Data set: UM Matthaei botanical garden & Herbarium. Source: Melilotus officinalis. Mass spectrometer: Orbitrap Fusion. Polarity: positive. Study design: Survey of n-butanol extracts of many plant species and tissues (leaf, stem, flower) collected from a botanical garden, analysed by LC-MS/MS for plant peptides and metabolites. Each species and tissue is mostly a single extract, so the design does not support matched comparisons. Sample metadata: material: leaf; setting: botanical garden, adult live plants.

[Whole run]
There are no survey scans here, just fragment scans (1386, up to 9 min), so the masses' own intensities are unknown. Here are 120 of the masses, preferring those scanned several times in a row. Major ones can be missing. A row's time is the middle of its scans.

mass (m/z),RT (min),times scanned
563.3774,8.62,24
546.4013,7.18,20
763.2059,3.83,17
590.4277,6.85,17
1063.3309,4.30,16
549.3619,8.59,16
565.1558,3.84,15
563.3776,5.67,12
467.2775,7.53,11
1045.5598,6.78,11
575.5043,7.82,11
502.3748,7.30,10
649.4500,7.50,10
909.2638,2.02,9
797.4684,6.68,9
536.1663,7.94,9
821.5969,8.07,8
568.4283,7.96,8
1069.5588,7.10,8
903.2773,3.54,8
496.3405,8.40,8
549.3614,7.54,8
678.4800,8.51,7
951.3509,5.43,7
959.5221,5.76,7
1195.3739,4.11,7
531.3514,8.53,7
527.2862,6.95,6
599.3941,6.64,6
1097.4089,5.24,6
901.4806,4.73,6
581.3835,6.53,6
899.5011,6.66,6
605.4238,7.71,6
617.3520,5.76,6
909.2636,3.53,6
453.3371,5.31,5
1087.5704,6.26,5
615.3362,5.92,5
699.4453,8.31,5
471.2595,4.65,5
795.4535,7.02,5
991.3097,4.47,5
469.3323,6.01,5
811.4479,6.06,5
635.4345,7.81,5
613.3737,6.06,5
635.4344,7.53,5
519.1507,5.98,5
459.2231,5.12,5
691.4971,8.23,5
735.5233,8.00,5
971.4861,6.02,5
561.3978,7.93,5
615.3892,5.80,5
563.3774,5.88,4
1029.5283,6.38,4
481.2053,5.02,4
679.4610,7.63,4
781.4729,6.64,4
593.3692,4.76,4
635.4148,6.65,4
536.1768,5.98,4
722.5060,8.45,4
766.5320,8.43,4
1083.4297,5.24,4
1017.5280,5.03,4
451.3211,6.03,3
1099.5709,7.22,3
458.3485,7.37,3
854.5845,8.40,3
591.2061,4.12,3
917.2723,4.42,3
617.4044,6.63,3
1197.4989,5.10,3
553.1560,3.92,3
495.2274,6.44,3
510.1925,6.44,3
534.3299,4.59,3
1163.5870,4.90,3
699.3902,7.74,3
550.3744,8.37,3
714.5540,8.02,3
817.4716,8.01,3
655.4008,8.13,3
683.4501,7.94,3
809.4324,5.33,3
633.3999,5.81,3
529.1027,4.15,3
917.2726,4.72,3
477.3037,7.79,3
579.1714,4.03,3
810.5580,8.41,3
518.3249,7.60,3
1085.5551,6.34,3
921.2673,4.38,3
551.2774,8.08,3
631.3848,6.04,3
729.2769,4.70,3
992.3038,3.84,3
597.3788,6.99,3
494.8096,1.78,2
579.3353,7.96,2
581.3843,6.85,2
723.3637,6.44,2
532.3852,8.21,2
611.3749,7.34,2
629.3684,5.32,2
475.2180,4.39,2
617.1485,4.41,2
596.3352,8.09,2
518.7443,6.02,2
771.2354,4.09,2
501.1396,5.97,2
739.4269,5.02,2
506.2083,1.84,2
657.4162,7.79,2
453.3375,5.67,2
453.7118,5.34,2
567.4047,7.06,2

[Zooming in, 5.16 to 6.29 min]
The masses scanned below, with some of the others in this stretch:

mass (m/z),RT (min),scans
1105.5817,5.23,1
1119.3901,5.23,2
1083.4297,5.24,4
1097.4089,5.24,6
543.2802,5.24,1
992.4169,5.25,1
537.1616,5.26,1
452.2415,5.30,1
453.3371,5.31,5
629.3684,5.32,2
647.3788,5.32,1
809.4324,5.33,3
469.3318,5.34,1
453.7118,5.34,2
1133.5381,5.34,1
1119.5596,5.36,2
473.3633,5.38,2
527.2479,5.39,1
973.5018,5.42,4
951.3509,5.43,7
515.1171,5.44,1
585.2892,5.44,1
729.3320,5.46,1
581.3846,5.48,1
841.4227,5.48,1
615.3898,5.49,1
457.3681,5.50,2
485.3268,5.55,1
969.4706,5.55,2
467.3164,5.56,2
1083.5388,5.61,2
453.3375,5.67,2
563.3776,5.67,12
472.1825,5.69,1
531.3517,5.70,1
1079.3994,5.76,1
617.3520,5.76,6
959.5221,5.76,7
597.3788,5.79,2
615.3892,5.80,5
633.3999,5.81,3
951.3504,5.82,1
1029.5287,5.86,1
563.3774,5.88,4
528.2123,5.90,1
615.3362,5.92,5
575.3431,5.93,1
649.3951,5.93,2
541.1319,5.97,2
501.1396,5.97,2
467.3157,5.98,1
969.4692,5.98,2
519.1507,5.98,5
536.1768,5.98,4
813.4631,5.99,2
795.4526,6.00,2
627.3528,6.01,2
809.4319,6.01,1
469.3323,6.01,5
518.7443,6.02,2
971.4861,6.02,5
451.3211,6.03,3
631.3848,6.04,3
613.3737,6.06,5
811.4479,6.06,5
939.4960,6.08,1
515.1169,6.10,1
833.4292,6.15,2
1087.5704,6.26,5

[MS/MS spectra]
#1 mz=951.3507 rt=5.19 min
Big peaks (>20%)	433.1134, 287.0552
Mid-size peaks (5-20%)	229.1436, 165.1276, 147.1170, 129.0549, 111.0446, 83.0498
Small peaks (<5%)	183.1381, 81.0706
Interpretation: Ion formula probably C45H59O22+. Estimated probability 0.64.
Peak formulas, by exact mass: 83.0498 C5H7O+ | 111.0446 C6H7O2+ | 129.0549 C6H9O3+ | 147.1170 C11H15+ | 165.1276 C11H17O+ | 229.1436 C12H21O4+ | 287.0552 C15H11O6+ | 433.1134 C21H21O10+

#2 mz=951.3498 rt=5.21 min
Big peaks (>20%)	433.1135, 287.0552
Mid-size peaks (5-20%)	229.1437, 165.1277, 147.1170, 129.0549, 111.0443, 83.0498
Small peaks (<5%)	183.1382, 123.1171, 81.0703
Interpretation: Ion formula probably C45H59O22+. Estimated probability 0.64.
Peak formulas, by exact mass: 83.0498 C5H7O+ | 111.0443 C6H7O2+ | 129.0549 C6H9O3+ | 147.1170 C11H15+ | 165.1277 C11H17O+ | 183.1382 C11H19O2+ | 229.1437 C12H21O4+ | 287.0552 C15H11O6+ | 433.1135 C21H21O10+

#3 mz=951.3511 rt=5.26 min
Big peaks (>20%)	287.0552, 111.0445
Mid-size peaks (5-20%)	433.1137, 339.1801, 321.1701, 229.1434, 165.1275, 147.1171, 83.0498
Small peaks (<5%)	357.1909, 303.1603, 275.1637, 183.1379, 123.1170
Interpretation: Ion formula probably C45H59O22+. Estimated probability 0.64.
Peak formulas, by exact mass: 83.0498 C5H7O+ | 111.0445 C6H7O2+ | 147.1171 C11H15+ | 165.1275 C11H17O+ | 183.1379 C11H19O2+ | 229.1434 C12H21O4+ | 287.0552 C15H11O6+ | 321.1701 C18H25O5+ | 339.1801 C18H27O6+ | 433.1137 C21H21O10+

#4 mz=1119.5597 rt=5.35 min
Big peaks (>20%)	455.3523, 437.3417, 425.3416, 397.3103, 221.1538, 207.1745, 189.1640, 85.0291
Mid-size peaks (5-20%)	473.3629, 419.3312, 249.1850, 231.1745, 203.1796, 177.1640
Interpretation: Tentatively Lablaboside B, CC1OC(OC2C(OC3C(OC4CCC5(C)C(CCC6(C)C5CC=C5C7CC(C)(C)CCC7(C(=O)OC7OC(CO)C(O)C(O)C7O)CCC56C)C4(C)CO)OC(C(=O)O)C(O)C3O)OC(CO)C(O)C2O)C(O)C(O)C1O or a related isomer (C54H86O24, [M+H]+). Estimated probability 0.52. Class: Prenol lipids.
Peak formulas, by exact mass: 85.0291 C4H5O2+ | 177.1640 C13H21+ | 189.1640 C14H21+ | 203.1796 C15H23+ | 207.1745 C14H23O+ | 221.1538 C14H21O2+ | 231.1745 C16H23O+ | 249.1850 C16H25O2+ | 397.3103 C27H41O2+ | 419.3312 C30H43O+ | 425.3416 C29H45O2+ | 437.3417 C30H45O2+ | 455.3523 C30H47O3+ | 473.3629 C30H49O4+

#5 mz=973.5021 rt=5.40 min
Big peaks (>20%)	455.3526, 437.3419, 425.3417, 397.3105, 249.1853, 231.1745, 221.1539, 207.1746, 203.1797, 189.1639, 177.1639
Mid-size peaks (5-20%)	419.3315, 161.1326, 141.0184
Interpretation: Tentatively CC1(C)CCC2(C(=O)OC3OC(CO)C(O)C(O)C3O)CCC3(C)C(=CCC4C5(C)CCC(OC6OC(C(=O)O)C(O)C(O)C6OC6OC(CO)C(O)C(O)C6O)C(C)(CO)C5CCC43C)C2C1 or a related isomer (C48H76O20, [M+H]+). Estimated probability 0.52.
Peak formulas, by exact mass: 141.0184 C6H5O4+ | 161.1326 C12H17+ | 177.1639 C13H21+ | 189.1639 C14H21+ | 203.1797 C15H23+ | 207.1746 C14H23O+ | 221.1539 C14H21O2+ | 231.1745 C16H23O+ | 249.1853 C16H25O2+ | 397.3105 C27H41O2+ | 419.3315 C30H43O+ | 425.3417 C29H45O2+ | 437.3419 C30H45O2+ | 455.3526 C30H47O3+

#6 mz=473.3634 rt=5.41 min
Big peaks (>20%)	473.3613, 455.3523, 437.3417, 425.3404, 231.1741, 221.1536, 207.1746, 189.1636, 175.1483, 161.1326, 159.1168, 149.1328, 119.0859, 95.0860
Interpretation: Level 3: related to the [M+H-H2O]+ ion of Protopanaxatriol, CC(C)=CCCC(C)(O)C1CCC2(C)C1C(O)CC1C3(C)CCC(O)C(C)(C)C3C(O)CC12C, with +O -H2 (+13.9793 Da). Ion formula C30H49O4+. The link is tentative.
Peak formulas, by exact mass: 95.0860 C7H11+ | 119.0859 C9H11+ | 149.1328 C11H17+ | 159.1168 C12H15+ | 161.1326 C12H17+ | 175.1483 C13H19+ | 189.1636 C14H21+ | 207.1746 C14H23O+ | 221.1536 C14H21O2+ | 231.1741 C16H23O+ | 437.3417 C30H45O2+ | 455.3523 C30H47O3+ | 473.3613 precursor

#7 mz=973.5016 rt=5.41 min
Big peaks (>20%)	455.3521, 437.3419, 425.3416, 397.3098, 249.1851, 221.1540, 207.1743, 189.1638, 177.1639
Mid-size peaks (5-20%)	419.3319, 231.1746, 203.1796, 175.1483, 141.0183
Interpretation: Tentatively CC1(C)CCC2(C(=O)OC3OC(CO)C(O)C(O)C3O)CCC3(C)C(=CCC4C5(C)CCC(OC6OC(C(=O)O)C(O)C(O)C6OC6OC(CO)C(O)C(O)C6O)C(C)(CO)C5CCC43C)C2C1 or a related isomer (C48H76O20, [M+H]+). Estimated probability 0.52.
Peak formulas, by exact mass: 141.0183 C6H5O4+ | 175.1483 C13H19+ | 177.1639 C13H21+ | 189.1638 C14H21+ | 203.1796 C15H23+ | 207.1743 C14H23O+ | 221.1540 C14H21O2+ | 231.1746 C16H23O+ | 249.1851 C16H25O2+ | 397.3098 C27H41O2+ | 419.3319 C30H43O+ | 425.3416 C29H45O2+ | 437.3419 C30H45O2+ | 455.3521 C30H47O3+

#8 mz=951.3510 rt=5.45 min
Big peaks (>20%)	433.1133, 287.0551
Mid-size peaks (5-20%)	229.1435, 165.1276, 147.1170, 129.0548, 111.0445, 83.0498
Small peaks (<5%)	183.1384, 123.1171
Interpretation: Ion formula probably C45H59O22+. Estimated probability 0.64.
Peak formulas, by exact mass: 83.0498 C5H7O+ | 111.0445 C6H7O2+ | 129.0548 C6H9O3+ | 147.1170 C11H15+ | 165.1276 C11H17O+ | 183.1384 C11H19O2+ | 229.1435 C12H21O4+ | 287.0551 C15H11O6+ | 433.1133 C21H21O10+

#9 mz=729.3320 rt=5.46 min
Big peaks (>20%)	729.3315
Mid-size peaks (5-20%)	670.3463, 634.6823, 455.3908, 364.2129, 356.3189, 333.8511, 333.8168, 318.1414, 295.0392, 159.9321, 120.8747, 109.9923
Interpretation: Ion formula probably C35H53O16+. This ion alone may not settle the call.

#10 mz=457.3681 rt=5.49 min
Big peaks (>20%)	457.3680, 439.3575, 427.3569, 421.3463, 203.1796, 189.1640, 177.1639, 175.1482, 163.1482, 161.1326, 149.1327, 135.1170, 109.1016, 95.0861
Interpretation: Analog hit: Panaxadiol | CC1(C)CCCC(C)(C2CCC3(C)C2C(O)CC2C4(C)CCC(O)C(C)(C)C4CCC23C)O1 | [M+H-H2O]+ | delta +13.9793 | +O -H2. That gives C30H49O3+. Treat the relationship as a lead only.
Peak formulas, by exact mass: 95.0861 C7H11+ | 109.1016 C8H13+ | 135.1170 C10H15+ | 149.1327 C11H17+ | 161.1326 C12H17+ | 163.1482 C12H19+ | 175.1482 C13H19+ | 177.1639 C13H21+ | 189.1640 C14H21+ | 203.1796 C15H23+ | 421.3463 C30H45O+ | 439.3575 C30H47O2+ | 457.3680 precursor

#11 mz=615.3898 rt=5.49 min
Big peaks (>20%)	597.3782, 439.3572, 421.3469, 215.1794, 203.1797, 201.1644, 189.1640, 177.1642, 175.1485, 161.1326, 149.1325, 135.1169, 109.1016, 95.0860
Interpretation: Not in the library, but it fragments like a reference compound (CC(=O)OCC1(C)C(OC(C)=O)CCC2(C)CC3CCC4C(=CC(=O)C5C(C)(C)C(OC(C)=O)CCC45C)CC3(C)CC21) offset by +15.9949 = +O. Likely C36H54O8, observed as [M+H]+. Suggests an extra oxygen (hydroxylated or oxidized form). The link is tentative.
Peak formulas, by exact mass: 95.0860 C7H11+ | 109.1016 C8H13+ | 135.1169 C10H15+ | 149.1325 C11H17+ | 161.1326 C12H17+ | 175.1485 C13H19+ | 177.1642 C13H21+ | 189.1640 C14H21+ | 201.1644 C15H21+ | 203.1797 C15H23+ | 215.1794 C16H23+ | 421.3469 C30H45O+ | 439.3572 C30H47O2+ | 597.3782 C36H53O7+

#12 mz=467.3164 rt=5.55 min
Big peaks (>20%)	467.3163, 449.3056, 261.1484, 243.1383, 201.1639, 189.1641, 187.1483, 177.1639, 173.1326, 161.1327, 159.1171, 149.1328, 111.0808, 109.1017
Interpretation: Composition C30H43O4+; not identified further. Estimated probability 1.00.
Peak formulas, by exact mass: 109.1017 C8H13+ | 111.0808 C7H11O+ | 149.1328 C11H17+ | 159.1171 C12H15+ | 161.1327 C12H17+ | 173.1326 C13H17+ | 177.1639 C13H21+ | 187.1483 C14H19+ | 189.1641 C14H21+ | 201.1639 C15H21+ | 243.1383 C16H19O2+ | 261.1484 C16H21O3+ | 449.3056 C30H41O3+ | 467.3163 precursor

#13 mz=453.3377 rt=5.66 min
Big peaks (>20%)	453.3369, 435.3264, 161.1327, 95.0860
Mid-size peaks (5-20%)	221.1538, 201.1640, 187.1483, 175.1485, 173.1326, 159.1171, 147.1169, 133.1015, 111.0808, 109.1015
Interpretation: Composition C30H45O3+; not identified further. Estimated probability 1.00.
Peak formulas, by exact mass: 95.0860 C7H11+ | 109.1015 C8H13+ | 111.0808 C7H11O+ | 133.1015 C10H13+ | 147.1169 C11H15+ | 159.1171 C12H15+ | 161.1327 C12H17+ | 173.1326 C13H17+ | 175.1485 C13H19+ | 187.1483 C14H19+ | 201.1640 C15H21+ | 221.1538 C14H21O2+ | 435.3264 C30H43O2+ | 453.3369 precursor

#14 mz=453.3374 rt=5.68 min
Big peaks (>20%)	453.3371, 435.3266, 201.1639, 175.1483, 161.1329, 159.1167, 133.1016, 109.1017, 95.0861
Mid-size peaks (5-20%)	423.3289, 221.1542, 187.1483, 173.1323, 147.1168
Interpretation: Composition C30H45O3+; not identified further. Estimated probability 1.00.
Peak formulas, by exact mass: 95.0861 C7H11+ | 109.1017 C8H13+ | 133.1016 C10H13+ | 147.1168 C11H15+ | 159.1167 C12H15+ | 161.1329 C12H17+ | 173.1323 C13H17+ | 175.1483 C13H19+ | 187.1483 C14H19+ | 201.1639 C15H21+ | 221.1542 C14H21O2+ | 435.3266 C30H43O2+ | 453.3371 precursor

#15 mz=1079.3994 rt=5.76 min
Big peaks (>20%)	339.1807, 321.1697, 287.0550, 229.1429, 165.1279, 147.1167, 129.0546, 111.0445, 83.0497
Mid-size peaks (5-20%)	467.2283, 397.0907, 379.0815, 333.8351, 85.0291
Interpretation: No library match. No confident formula. Small ions: 165.1279 C11H17O+, 147.1167 C11H15+, 129.0546 C6H9O3+, 111.0445 C6H7O2+, 85.0291 C4H5O2+, 83.0497 C5H7O+.

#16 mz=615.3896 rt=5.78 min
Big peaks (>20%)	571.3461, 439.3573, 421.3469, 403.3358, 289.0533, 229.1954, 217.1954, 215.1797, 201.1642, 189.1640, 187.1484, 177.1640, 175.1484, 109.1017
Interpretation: Composition C36H55O8+; not identified further. Estimated probability 1.00.
Peak formulas, by exact mass: 109.1017 C8H13+ | 175.1484 C13H19+ | 177.1640 C13H21+ | 187.1484 C14H19+ | 189.1640 C14H21+ | 201.1642 C15H21+ | 215.1797 C16H23+ | 217.1954 C16H25+ | 229.1954 C17H25+ | 403.3358 C30H43+ | 421.3469 C30H45O+ | 439.3573 C30H47O2+

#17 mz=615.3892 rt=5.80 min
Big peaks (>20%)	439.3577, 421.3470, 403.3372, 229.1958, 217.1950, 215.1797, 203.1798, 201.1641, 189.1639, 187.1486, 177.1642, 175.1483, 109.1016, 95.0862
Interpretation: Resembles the [M+H]+ spectrum of a known compound (CC(=O)OCC1(C)C(OC(C)=O)CCC2(C)CC3CCC4=C(CC(=O)C5C4(C)CCC(OC(C)=O)C5(C)C)CC3(C)CC21, m/z 599.3942); the precursor differs by +O. So [M+H]+ of C36H54O8. Reads as an extra oxygen (hydroxylated or oxidized form). Treat the relationship as a lead only.
Peak formulas, by exact mass: 95.0862 C7H11+ | 109.1016 C8H13+ | 175.1483 C13H19+ | 177.1642 C13H21+ | 187.1486 C14H19+ | 189.1639 C14H21+ | 201.1641 C15H21+ | 203.1798 C15H23+ | 215.1797 C16H23+ | 217.1950 C16H25+ | 229.1958 C17H25+ | 421.3470 C30H45O+ | 439.3577 C30H47O2+

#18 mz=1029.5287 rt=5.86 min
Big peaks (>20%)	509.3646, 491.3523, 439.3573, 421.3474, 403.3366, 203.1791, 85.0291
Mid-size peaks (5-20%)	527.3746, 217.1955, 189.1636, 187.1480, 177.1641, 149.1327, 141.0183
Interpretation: [M+H]+ of C51H80O21; probably Pisumsaponin I, CC1OC(OC2C(OC3C(OC4CCC5(C)C(CCC6(C)C5CC=C5C7CC(C)(C)CC(OC(=O)CC(=O)O)C7(C)CCC56C)C4(C)CO)OC(C(=O)O)C(O)C3O)OC(CO)C(O)C2O)C(O)C(O)C1O or a near isomer. Estimated probability 0.75.
Peak formulas, by exact mass: 85.0291 C4H5O2+ | 141.0183 C6H5O4+ | 149.1327 C11H17+ | 177.1641 C13H21+ | 187.1480 C14H19+ | 189.1636 C14H21+ | 203.1791 C15H23+ | 217.1955 C16H25+ | 403.3366 C30H43+ | 421.3474 C30H45O+ | 439.3573 C30H47O2+ | 491.3523 C33H47O3+ | 509.3646 C33H49O4+

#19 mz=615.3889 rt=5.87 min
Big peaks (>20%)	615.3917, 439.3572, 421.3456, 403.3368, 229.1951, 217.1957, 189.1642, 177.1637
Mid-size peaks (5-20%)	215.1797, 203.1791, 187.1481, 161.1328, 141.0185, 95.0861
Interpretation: Composition C36H55O8+; not identified further. Estimated probability 1.00.
Peak formulas, by exact mass: 95.0861 C7H11+ | 141.0185 C6H5O4+ | 161.1328 C12H17+ | 177.1637 C13H21+ | 187.1481 C14H19+ | 189.1642 C14H21+ | 203.1791 C15H23+ | 215.1797 C16H23+ | 217.1957 C16H25+ | 229.1951 C17H25+ | 403.3368 C30H43+ | 439.3572 C30H47O2+ | 615.3917 precursor

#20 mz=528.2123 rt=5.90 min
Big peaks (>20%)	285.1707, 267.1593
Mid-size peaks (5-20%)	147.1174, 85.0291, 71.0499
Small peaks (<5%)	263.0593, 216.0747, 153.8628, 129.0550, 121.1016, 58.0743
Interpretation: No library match. No confident formula. Small ions: 147.1174 C11H15+, 85.0291 C4H5O2+.

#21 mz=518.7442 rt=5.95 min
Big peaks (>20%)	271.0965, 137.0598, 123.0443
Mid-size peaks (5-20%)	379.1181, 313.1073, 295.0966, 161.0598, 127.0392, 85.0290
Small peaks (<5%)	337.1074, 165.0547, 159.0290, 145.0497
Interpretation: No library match. No confident formula. Small ions: 127.0392 C6H7O3+, 123.0443 C7H7O2+, 85.0290 C4H5O2+.

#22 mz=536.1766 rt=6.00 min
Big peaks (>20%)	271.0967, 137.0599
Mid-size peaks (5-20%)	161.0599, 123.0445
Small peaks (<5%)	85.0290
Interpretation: [M+NH4]+ of C25H26O12; probably 6'-Malonyl-3-Glu Medicarpin (NMR), COc1ccc2c(c1)OC1c3ccc(OC4OC(COC(=O)CC(=O)O)C(O)C(O)C4O)cc3OCC21 or a near isomer. Estimated probability 0.79.
Peak formulas, by exact mass: 123.0445 C7H7O2+ | 137.0599 C8H9O2+ | 161.0599 C10H9O2+ | 271.0967 C16H15O4+

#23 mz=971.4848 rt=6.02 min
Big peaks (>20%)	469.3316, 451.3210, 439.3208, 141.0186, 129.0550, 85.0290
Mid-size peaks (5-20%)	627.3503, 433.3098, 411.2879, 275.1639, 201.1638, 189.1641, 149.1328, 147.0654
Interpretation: Tentatively CC1OC(OC2C(OC3C(OC4CCC5(C)C(CCC6(C)C5CC=C5C7CC(C)(C(=O)O)CC(=O)C7(C)CCC56C)C4(C)CO)OC(C(=O)O)C(O)C3O)OC(CO)C(O)C2O)C(O)C(O)C1O or a related isomer (C48H74O20, [M+H]+). Estimated probability 0.51.
Peak formulas, by exact mass: 85.0290 C4H5O2+ | 129.0550 C6H9O3+ | 141.0186 C6H5O4+ | 147.0654 C6H11O4+ | 149.1328 C11H17+ | 189.1641 C14H21+ | 201.1638 C15H21+ | 275.1639 C17H23O3+ | 433.3098 C30H41O2+ | 439.3208 C29H43O3+ | 451.3210 C30H43O3+ | 469.3316 C30H45O4+

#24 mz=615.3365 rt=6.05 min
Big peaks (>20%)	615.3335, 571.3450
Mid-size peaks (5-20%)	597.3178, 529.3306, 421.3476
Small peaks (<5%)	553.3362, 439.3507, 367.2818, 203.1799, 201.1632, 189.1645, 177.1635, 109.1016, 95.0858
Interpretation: Likely formula C29H52O12 ([M+Na]+, ion C29H52NaO12+). A better scan would help confirm this. Estimated probability 0.81.
Peak formulas, by exact mass: 95.0858 C7H11+ | 109.1016 C8H13+ | 177.1635 C13H21+ | 189.1645 C14H21+ | 203.1799 C15H23+ | 367.2818 C20H40NaO4+ | 553.3362 C28H50NaO9+ | 571.3450 C28H52NaO10+ | 615.3335 precursor

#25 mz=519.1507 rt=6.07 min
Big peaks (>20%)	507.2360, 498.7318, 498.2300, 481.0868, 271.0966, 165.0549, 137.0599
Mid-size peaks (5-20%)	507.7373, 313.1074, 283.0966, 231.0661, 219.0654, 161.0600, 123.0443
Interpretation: [M+H]+ of C25H26O12; probably 6'-Malonyl-3-Glu Medicarpin (NMR), COc1ccc2c(c1)OC1c3ccc(OC4OC(COC(=O)CC(=O)O)C(O)C(O)C4O)cc3OCC21 or a near isomer. Estimated probability 0.79. Class: Isoflavonoids.
Possible structures for C25H26O12 [M+H]+ (probability): 6'-Malonyl-3-Glu Medicarpin (NMR), COc1ccc2c(c1)OC1c3ccc(OC4OC(COC(=O)CC(=O)O)C(O)C(O)C4O)cc3OCC21: 30% | none of these: 70%
Peak formulas, by exact mass: 123.0443 C7H7O2+ | 137.0599 C8H9O2+ | 161.0600 C10H9O2+ | 165.0549 C9H9O3+ | 219.0654 C12H11O4+ | 231.0661 C13H11O4+ | 271.0966 C16H15O4+ | 283.0966 C17H15O4+ | 313.1074 C18H17O5+

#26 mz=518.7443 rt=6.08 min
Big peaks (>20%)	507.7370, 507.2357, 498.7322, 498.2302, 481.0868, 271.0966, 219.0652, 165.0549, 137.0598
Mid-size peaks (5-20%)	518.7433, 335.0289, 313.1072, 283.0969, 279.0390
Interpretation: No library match. No confident formula.

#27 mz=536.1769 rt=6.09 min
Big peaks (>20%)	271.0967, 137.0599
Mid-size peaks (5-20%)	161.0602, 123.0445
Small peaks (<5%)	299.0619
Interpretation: [M+NH4]+ of C25H26O12; probably 6'-Malonyl-3-Glu Medicarpin (NMR), COc1ccc2c(c1)OC1c3ccc(OC4OC(COC(=O)CC(=O)O)C(O)C(O)C4O)cc3OCC21 or a near isomer. Estimated probability 0.79. Class: Isoflavonoids.
Peak formulas, by exact mass: 123.0445 C7H7O2+ | 137.0599 C8H9O2+ | 161.0602 C10H9O2+ | 271.0967 C16H15O4+ | 299.0619 C9H15O11+

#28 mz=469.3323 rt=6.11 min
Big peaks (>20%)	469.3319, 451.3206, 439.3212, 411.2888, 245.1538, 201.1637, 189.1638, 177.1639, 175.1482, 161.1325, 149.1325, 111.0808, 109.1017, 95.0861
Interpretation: Composition C30H45O4+; not identified further. Estimated probability 1.00. Class: Prenol lipids. May be an in-source fragment.
Peak formulas, by exact mass: 95.0861 C7H11+ | 109.1017 C8H13+ | 111.0808 C7H11O+ | 149.1325 C11H17+ | 161.1325 C12H17+ | 175.1482 C13H19+ | 177.1639 C13H21+ | 189.1638 C14H21+ | 201.1637 C15H21+ | 245.1538 C16H21O2+ | 439.3212 C29H43O3+ | 451.3206 C30H43O3+ | 469.3319 precursor

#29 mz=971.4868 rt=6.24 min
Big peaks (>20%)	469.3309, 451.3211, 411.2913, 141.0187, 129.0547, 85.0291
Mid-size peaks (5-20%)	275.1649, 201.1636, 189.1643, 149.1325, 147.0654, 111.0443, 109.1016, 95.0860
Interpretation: Tentatively CC1OC(OC2C(OC3C(OC4CCC5(C)C(CCC6(C)C5CC=C5C7CC(C)(C(=O)O)CC(=O)C7(C)CCC56C)C4(C)CO)OC(C(=O)O)C(O)C3O)OC(CO)C(O)C2O)C(O)C(O)C1O or a related isomer (C48H74O20, [M+H]+). Estimated probability 0.51.
Peak formulas, by exact mass: 85.0291 C4H5O2+ | 95.0860 C7H11+ | 109.1016 C8H13+ | 111.0443 C6H7O2+ | 129.0547 C6H9O3+ | 141.0187 C6H5O4+ | 147.0654 C6H11O4+ | 149.1325 C11H17+ | 189.1643 C14H21+ | 201.1636 C15H21+ | 275.1649 C17H23O3+ | 411.2913 C27H39O3+ | 451.3211 C30H43O3+ | 469.3309 C30H45O4+

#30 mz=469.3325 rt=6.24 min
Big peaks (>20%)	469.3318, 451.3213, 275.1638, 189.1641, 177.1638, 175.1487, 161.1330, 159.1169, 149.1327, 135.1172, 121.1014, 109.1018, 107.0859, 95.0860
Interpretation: Composition C30H45O4+; not identified further. May be an in-source fragment. Estimated probability 1.00.
Peak formulas, by exact mass: 95.0860 C7H11+ | 107.0859 C8H11+ | 109.1018 C8H13+ | 121.1014 C9H13+ | 135.1172 C10H15+ | 149.1327 C11H17+ | 159.1169 C12H15+ | 161.1330 C12H17+ | 175.1487 C13H19+ | 177.1638 C13H21+ | 189.1641 C14H21+ | 451.3213 C30H43O3+ | 469.3318 precursor

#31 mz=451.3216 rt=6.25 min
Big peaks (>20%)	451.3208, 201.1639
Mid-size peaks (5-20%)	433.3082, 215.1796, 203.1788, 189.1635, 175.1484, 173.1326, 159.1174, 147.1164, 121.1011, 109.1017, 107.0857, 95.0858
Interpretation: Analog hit: 3-Hydroxy-11-ursen-28,13-olide | CC1CCC23CCC4(C)C5(C)CCC6C(C)(C)C(O)CCC6(C)C5C=CC4(OC2=O)C3C1C | [M+H-H2O]+ | delta +13.9793 | +O -H2. Ion formula C30H43O3+. The link is tentative.
Peak formulas, by exact mass: 95.0858 C7H11+ | 107.0857 C8H11+ | 109.1017 C8H13+ | 121.1011 C9H13+ | 147.1164 C11H15+ | 159.1174 C12H15+ | 173.1326 C13H17+ | 175.1484 C13H19+ | 189.1635 C14H21+ | 201.1639 C15H21+ | 215.1796 C16H23+ | 451.3208 precursor

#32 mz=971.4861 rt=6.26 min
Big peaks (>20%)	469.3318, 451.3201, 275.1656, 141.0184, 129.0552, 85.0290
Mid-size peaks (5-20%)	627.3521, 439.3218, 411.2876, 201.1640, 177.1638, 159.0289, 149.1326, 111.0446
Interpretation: Tentatively CC1OC(OC2C(OC3C(OC4CCC5(C)C(CCC6(C)C5CC=C5C7CC(C)(C(=O)O)CC(=O)C7(C)CCC56C)C4(C)CO)OC(C(=O)O)C(O)C3O)OC(CO)C(O)C2O)C(O)C(O)C1O or a related isomer (C48H74O20, [M+H]+). Estimated probability 0.51.
Peak formulas, by exact mass: 85.0290 C4H5O2+ | 111.0446 C6H7O2+ | 129.0552 C6H9O3+ | 141.0184 C6H5O4+ | 149.1326 C11H17+ | 159.0289 C6H7O5+ | 177.1638 C13H21+ | 201.1640 C15H21+ | 275.1656 C17H23O3+ | 439.3218 C29H43O3+ | 469.3318 C30H45O4+

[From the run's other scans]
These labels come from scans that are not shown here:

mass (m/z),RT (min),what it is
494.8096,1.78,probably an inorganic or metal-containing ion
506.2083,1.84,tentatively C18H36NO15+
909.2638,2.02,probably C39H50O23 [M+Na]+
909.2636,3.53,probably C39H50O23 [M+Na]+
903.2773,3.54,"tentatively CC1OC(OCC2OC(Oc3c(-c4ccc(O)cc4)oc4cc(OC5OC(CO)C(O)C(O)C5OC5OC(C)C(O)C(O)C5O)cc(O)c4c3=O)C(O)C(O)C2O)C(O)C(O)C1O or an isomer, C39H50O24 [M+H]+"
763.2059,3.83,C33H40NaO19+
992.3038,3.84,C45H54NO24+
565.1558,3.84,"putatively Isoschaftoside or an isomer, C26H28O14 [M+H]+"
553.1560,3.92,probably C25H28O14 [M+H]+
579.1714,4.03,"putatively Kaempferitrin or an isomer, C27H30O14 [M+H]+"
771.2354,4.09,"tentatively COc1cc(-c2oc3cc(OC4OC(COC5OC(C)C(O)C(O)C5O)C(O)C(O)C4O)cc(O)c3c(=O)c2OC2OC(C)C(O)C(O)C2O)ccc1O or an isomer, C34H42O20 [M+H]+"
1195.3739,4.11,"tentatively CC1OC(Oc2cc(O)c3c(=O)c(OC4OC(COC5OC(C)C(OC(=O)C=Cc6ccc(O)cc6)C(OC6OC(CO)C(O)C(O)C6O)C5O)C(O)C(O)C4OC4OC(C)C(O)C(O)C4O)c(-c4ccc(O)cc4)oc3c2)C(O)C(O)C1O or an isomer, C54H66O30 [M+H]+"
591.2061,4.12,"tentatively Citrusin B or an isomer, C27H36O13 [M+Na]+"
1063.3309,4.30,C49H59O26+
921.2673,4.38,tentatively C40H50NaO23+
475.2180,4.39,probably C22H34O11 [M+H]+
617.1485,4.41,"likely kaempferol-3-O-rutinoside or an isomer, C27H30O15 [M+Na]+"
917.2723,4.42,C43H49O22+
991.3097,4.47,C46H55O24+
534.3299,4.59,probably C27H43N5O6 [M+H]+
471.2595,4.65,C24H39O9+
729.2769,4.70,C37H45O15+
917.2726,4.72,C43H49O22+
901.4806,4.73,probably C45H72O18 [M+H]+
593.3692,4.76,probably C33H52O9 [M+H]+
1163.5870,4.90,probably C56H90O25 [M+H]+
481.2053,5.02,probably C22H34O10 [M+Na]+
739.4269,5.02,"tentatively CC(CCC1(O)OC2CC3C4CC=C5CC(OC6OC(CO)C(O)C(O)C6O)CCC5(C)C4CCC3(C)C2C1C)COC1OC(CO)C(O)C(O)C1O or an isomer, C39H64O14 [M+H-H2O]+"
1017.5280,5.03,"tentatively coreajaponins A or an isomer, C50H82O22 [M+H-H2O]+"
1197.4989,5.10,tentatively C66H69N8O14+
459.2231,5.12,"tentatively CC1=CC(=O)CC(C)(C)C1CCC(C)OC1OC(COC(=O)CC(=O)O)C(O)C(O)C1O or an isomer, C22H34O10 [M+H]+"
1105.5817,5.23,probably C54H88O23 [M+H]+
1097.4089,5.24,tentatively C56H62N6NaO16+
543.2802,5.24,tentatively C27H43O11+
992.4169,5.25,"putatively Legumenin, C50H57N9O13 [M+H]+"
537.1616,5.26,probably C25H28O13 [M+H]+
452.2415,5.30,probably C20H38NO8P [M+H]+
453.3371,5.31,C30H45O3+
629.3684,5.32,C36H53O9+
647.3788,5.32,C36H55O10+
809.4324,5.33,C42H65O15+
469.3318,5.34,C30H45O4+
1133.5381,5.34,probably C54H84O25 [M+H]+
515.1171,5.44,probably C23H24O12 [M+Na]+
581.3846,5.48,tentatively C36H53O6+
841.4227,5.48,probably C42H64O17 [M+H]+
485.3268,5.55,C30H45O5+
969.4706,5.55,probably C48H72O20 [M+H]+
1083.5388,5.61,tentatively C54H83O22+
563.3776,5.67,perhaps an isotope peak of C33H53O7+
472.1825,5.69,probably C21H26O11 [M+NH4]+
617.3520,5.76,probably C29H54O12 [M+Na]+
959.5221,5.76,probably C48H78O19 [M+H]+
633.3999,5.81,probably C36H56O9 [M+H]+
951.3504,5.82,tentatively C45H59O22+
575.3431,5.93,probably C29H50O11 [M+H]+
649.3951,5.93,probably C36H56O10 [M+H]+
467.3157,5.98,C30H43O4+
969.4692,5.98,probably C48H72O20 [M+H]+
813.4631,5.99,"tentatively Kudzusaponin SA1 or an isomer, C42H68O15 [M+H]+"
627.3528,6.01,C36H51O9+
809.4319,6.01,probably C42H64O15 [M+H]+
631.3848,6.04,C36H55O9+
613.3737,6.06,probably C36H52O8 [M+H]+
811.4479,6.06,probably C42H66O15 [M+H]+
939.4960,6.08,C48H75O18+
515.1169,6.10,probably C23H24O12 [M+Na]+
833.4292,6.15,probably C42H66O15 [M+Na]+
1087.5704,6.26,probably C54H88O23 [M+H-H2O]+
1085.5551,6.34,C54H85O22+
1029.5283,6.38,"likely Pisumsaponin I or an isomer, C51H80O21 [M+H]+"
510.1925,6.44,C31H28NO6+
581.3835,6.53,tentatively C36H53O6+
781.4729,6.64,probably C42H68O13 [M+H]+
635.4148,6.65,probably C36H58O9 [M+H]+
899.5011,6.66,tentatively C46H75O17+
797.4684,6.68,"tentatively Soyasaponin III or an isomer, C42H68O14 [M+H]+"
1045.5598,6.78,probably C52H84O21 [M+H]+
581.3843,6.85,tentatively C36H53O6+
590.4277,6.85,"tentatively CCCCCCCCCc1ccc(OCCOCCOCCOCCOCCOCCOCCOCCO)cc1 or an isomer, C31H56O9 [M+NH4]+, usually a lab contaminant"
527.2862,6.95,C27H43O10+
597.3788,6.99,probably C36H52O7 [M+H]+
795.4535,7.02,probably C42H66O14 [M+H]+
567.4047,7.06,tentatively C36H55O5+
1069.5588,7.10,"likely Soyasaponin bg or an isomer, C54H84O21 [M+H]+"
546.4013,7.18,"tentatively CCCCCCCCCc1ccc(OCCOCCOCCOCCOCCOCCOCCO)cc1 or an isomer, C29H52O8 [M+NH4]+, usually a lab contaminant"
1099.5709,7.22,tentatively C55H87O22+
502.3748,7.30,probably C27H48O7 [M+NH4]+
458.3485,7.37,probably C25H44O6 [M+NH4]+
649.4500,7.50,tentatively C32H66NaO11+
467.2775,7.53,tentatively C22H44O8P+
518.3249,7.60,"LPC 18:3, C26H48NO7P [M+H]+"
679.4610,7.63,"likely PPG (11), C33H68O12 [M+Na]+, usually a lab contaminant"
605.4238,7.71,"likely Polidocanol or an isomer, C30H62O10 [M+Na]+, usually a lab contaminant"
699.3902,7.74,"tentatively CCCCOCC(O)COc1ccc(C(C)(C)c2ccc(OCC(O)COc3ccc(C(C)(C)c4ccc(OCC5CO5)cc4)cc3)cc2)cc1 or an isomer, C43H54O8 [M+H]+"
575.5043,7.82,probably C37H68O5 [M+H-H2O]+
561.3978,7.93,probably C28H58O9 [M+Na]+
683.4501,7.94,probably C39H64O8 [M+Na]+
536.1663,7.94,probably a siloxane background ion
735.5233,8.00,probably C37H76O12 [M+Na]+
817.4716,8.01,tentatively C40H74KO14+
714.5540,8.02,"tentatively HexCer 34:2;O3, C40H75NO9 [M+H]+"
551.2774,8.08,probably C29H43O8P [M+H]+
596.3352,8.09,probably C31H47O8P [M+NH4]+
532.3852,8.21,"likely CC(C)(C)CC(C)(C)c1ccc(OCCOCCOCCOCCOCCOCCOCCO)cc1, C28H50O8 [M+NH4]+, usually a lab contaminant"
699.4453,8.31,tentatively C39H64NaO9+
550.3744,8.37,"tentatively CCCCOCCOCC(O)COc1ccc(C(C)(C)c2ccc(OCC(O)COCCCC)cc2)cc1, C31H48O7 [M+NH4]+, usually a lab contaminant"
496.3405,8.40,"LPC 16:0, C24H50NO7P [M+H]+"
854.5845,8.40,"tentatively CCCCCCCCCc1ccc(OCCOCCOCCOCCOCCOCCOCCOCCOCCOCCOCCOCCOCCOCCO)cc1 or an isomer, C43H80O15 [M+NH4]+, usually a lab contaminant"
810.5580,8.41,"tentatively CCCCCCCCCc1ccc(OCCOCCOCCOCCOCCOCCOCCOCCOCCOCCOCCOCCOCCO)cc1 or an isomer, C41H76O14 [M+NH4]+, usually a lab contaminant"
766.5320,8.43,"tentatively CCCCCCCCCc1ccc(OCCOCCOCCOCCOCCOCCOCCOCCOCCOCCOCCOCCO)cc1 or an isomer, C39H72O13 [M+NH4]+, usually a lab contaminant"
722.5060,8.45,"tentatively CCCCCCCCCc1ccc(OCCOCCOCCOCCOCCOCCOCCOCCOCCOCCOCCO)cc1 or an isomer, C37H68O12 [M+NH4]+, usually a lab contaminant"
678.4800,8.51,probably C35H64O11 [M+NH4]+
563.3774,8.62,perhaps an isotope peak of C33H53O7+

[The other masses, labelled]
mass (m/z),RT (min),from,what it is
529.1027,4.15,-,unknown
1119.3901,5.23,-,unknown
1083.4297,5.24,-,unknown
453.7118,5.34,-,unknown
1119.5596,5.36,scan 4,"tentatively Lablaboside B or an isomer, C54H86O24 [M+H]+"
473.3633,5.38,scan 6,C30H49O4+
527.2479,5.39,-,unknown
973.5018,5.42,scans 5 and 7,"tentatively CC1(C)CCC2(C(=O)OC3OC(CO)C(O)C(O)C3O)CCC3(C)C(=CCC4C5(C)CCC(OC6OC(C(=O)O)C(O)C(O)C6OC6OC(CO)C(O)C(O)C6O)C(C)(CO)C5CCC43C)C2C1 or an isomer, C48H76O20 [M+H]+"
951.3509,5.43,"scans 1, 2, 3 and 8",tentatively C45H59O22+
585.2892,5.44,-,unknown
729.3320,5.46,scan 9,tentatively C35H53O16+
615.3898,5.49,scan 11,probably C36H54O8 [M+H]+
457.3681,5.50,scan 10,C30H49O3+
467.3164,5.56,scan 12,C30H43O4+
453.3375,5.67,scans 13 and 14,C30H45O3+
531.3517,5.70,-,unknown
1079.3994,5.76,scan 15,unknown
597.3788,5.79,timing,probably [M+H-2H2O]+ of the molecule that gives 633.3999 (C36H56O9)
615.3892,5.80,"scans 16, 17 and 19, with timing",probably [M+H-H2O]+ of the molecule that gives 633.3999 (C36H56O9)
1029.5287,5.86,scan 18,"likely Pisumsaponin I or an isomer, C51H80O21 [M+H]+"
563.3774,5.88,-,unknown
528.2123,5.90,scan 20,unknown
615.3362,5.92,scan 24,probably C29H52O12 [M+Na]+
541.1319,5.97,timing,probably [M+Na]+ of the molecule that gives 519.1507 (likely 6'-Malonyl-3-Glu Medicarpin (NMR) or an isomer)
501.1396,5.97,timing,probably [M+H-H2O]+ of the molecule that gives 519.1507 (likely 6'-Malonyl-3-Glu Medicarpin (NMR) or an isomer)
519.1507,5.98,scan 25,"likely 6'-Malonyl-3-Glu Medicarpin (NMR) or an isomer, C25H26O12 [M+H]+"
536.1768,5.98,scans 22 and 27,"likely 6'-Malonyl-3-Glu Medicarpin (NMR) or an isomer, C25H26O12 [M+NH4]+"
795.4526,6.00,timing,probably [M+H-H2O]+ of the molecule that gives 813.4631 (tentatively Kudzusaponin SA1 or an isomer)
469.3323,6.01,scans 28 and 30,C30H45O4+
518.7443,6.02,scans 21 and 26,unknown
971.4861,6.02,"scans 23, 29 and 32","tentatively CC1OC(OC2C(OC3C(OC4CCC5(C)C(CCC6(C)C5CC=C5C7CC(C)(C(=O)O)CC(=O)C7(C)CCC56C)C4(C)CO)OC(C(=O)O)C(O)C3O)OC(CO)C(O)C2O)C(O)C(O)C1O or an isomer, C48H74O20 [M+H]+"
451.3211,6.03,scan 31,C30H43O3+
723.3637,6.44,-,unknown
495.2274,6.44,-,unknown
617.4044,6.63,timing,probably [M+H-H2O]+ of the molecule that gives 635.4148 (C36H58O9)
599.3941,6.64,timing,probably [M+H-2H2O]+ of the molecule that gives 635.4148 (C36H58O9)
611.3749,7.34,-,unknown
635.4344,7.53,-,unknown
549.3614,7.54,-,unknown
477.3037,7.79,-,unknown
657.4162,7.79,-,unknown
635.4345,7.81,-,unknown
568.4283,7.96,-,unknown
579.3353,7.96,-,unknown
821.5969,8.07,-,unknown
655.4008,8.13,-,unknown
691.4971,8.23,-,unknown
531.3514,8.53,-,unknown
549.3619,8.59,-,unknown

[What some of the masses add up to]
- At 5.81 min, 3 masses probably come from one molecule, C36H56O9: 633.3999 [M+H]+, 615.3892 [M+H-H2O]+ and 597.3788 [M+H-2H2O]+.
- At 5.98 min, 3 masses probably come from one molecule, likely 6'-Malonyl-3-Glu Medicarpin (NMR) or an isomer (C25H26O12): 519.1507 [M+H]+, 541.1319 [M+Na]+ and 501.1396 [M+H-H2O]+.
- At 5.99 min, 2 masses probably come from one molecule, tentatively Kudzusaponin SA1 or an isomer (C42H68O15): 813.4631 [M+H]+ and 795.4526 [M+H-H2O]+.
- At 6.65 min, 3 masses probably come from one molecule, C36H58O9: 635.4148 [M+H]+, 617.4044 [M+H-H2O]+ and 599.3941 [M+H-2H2O]+.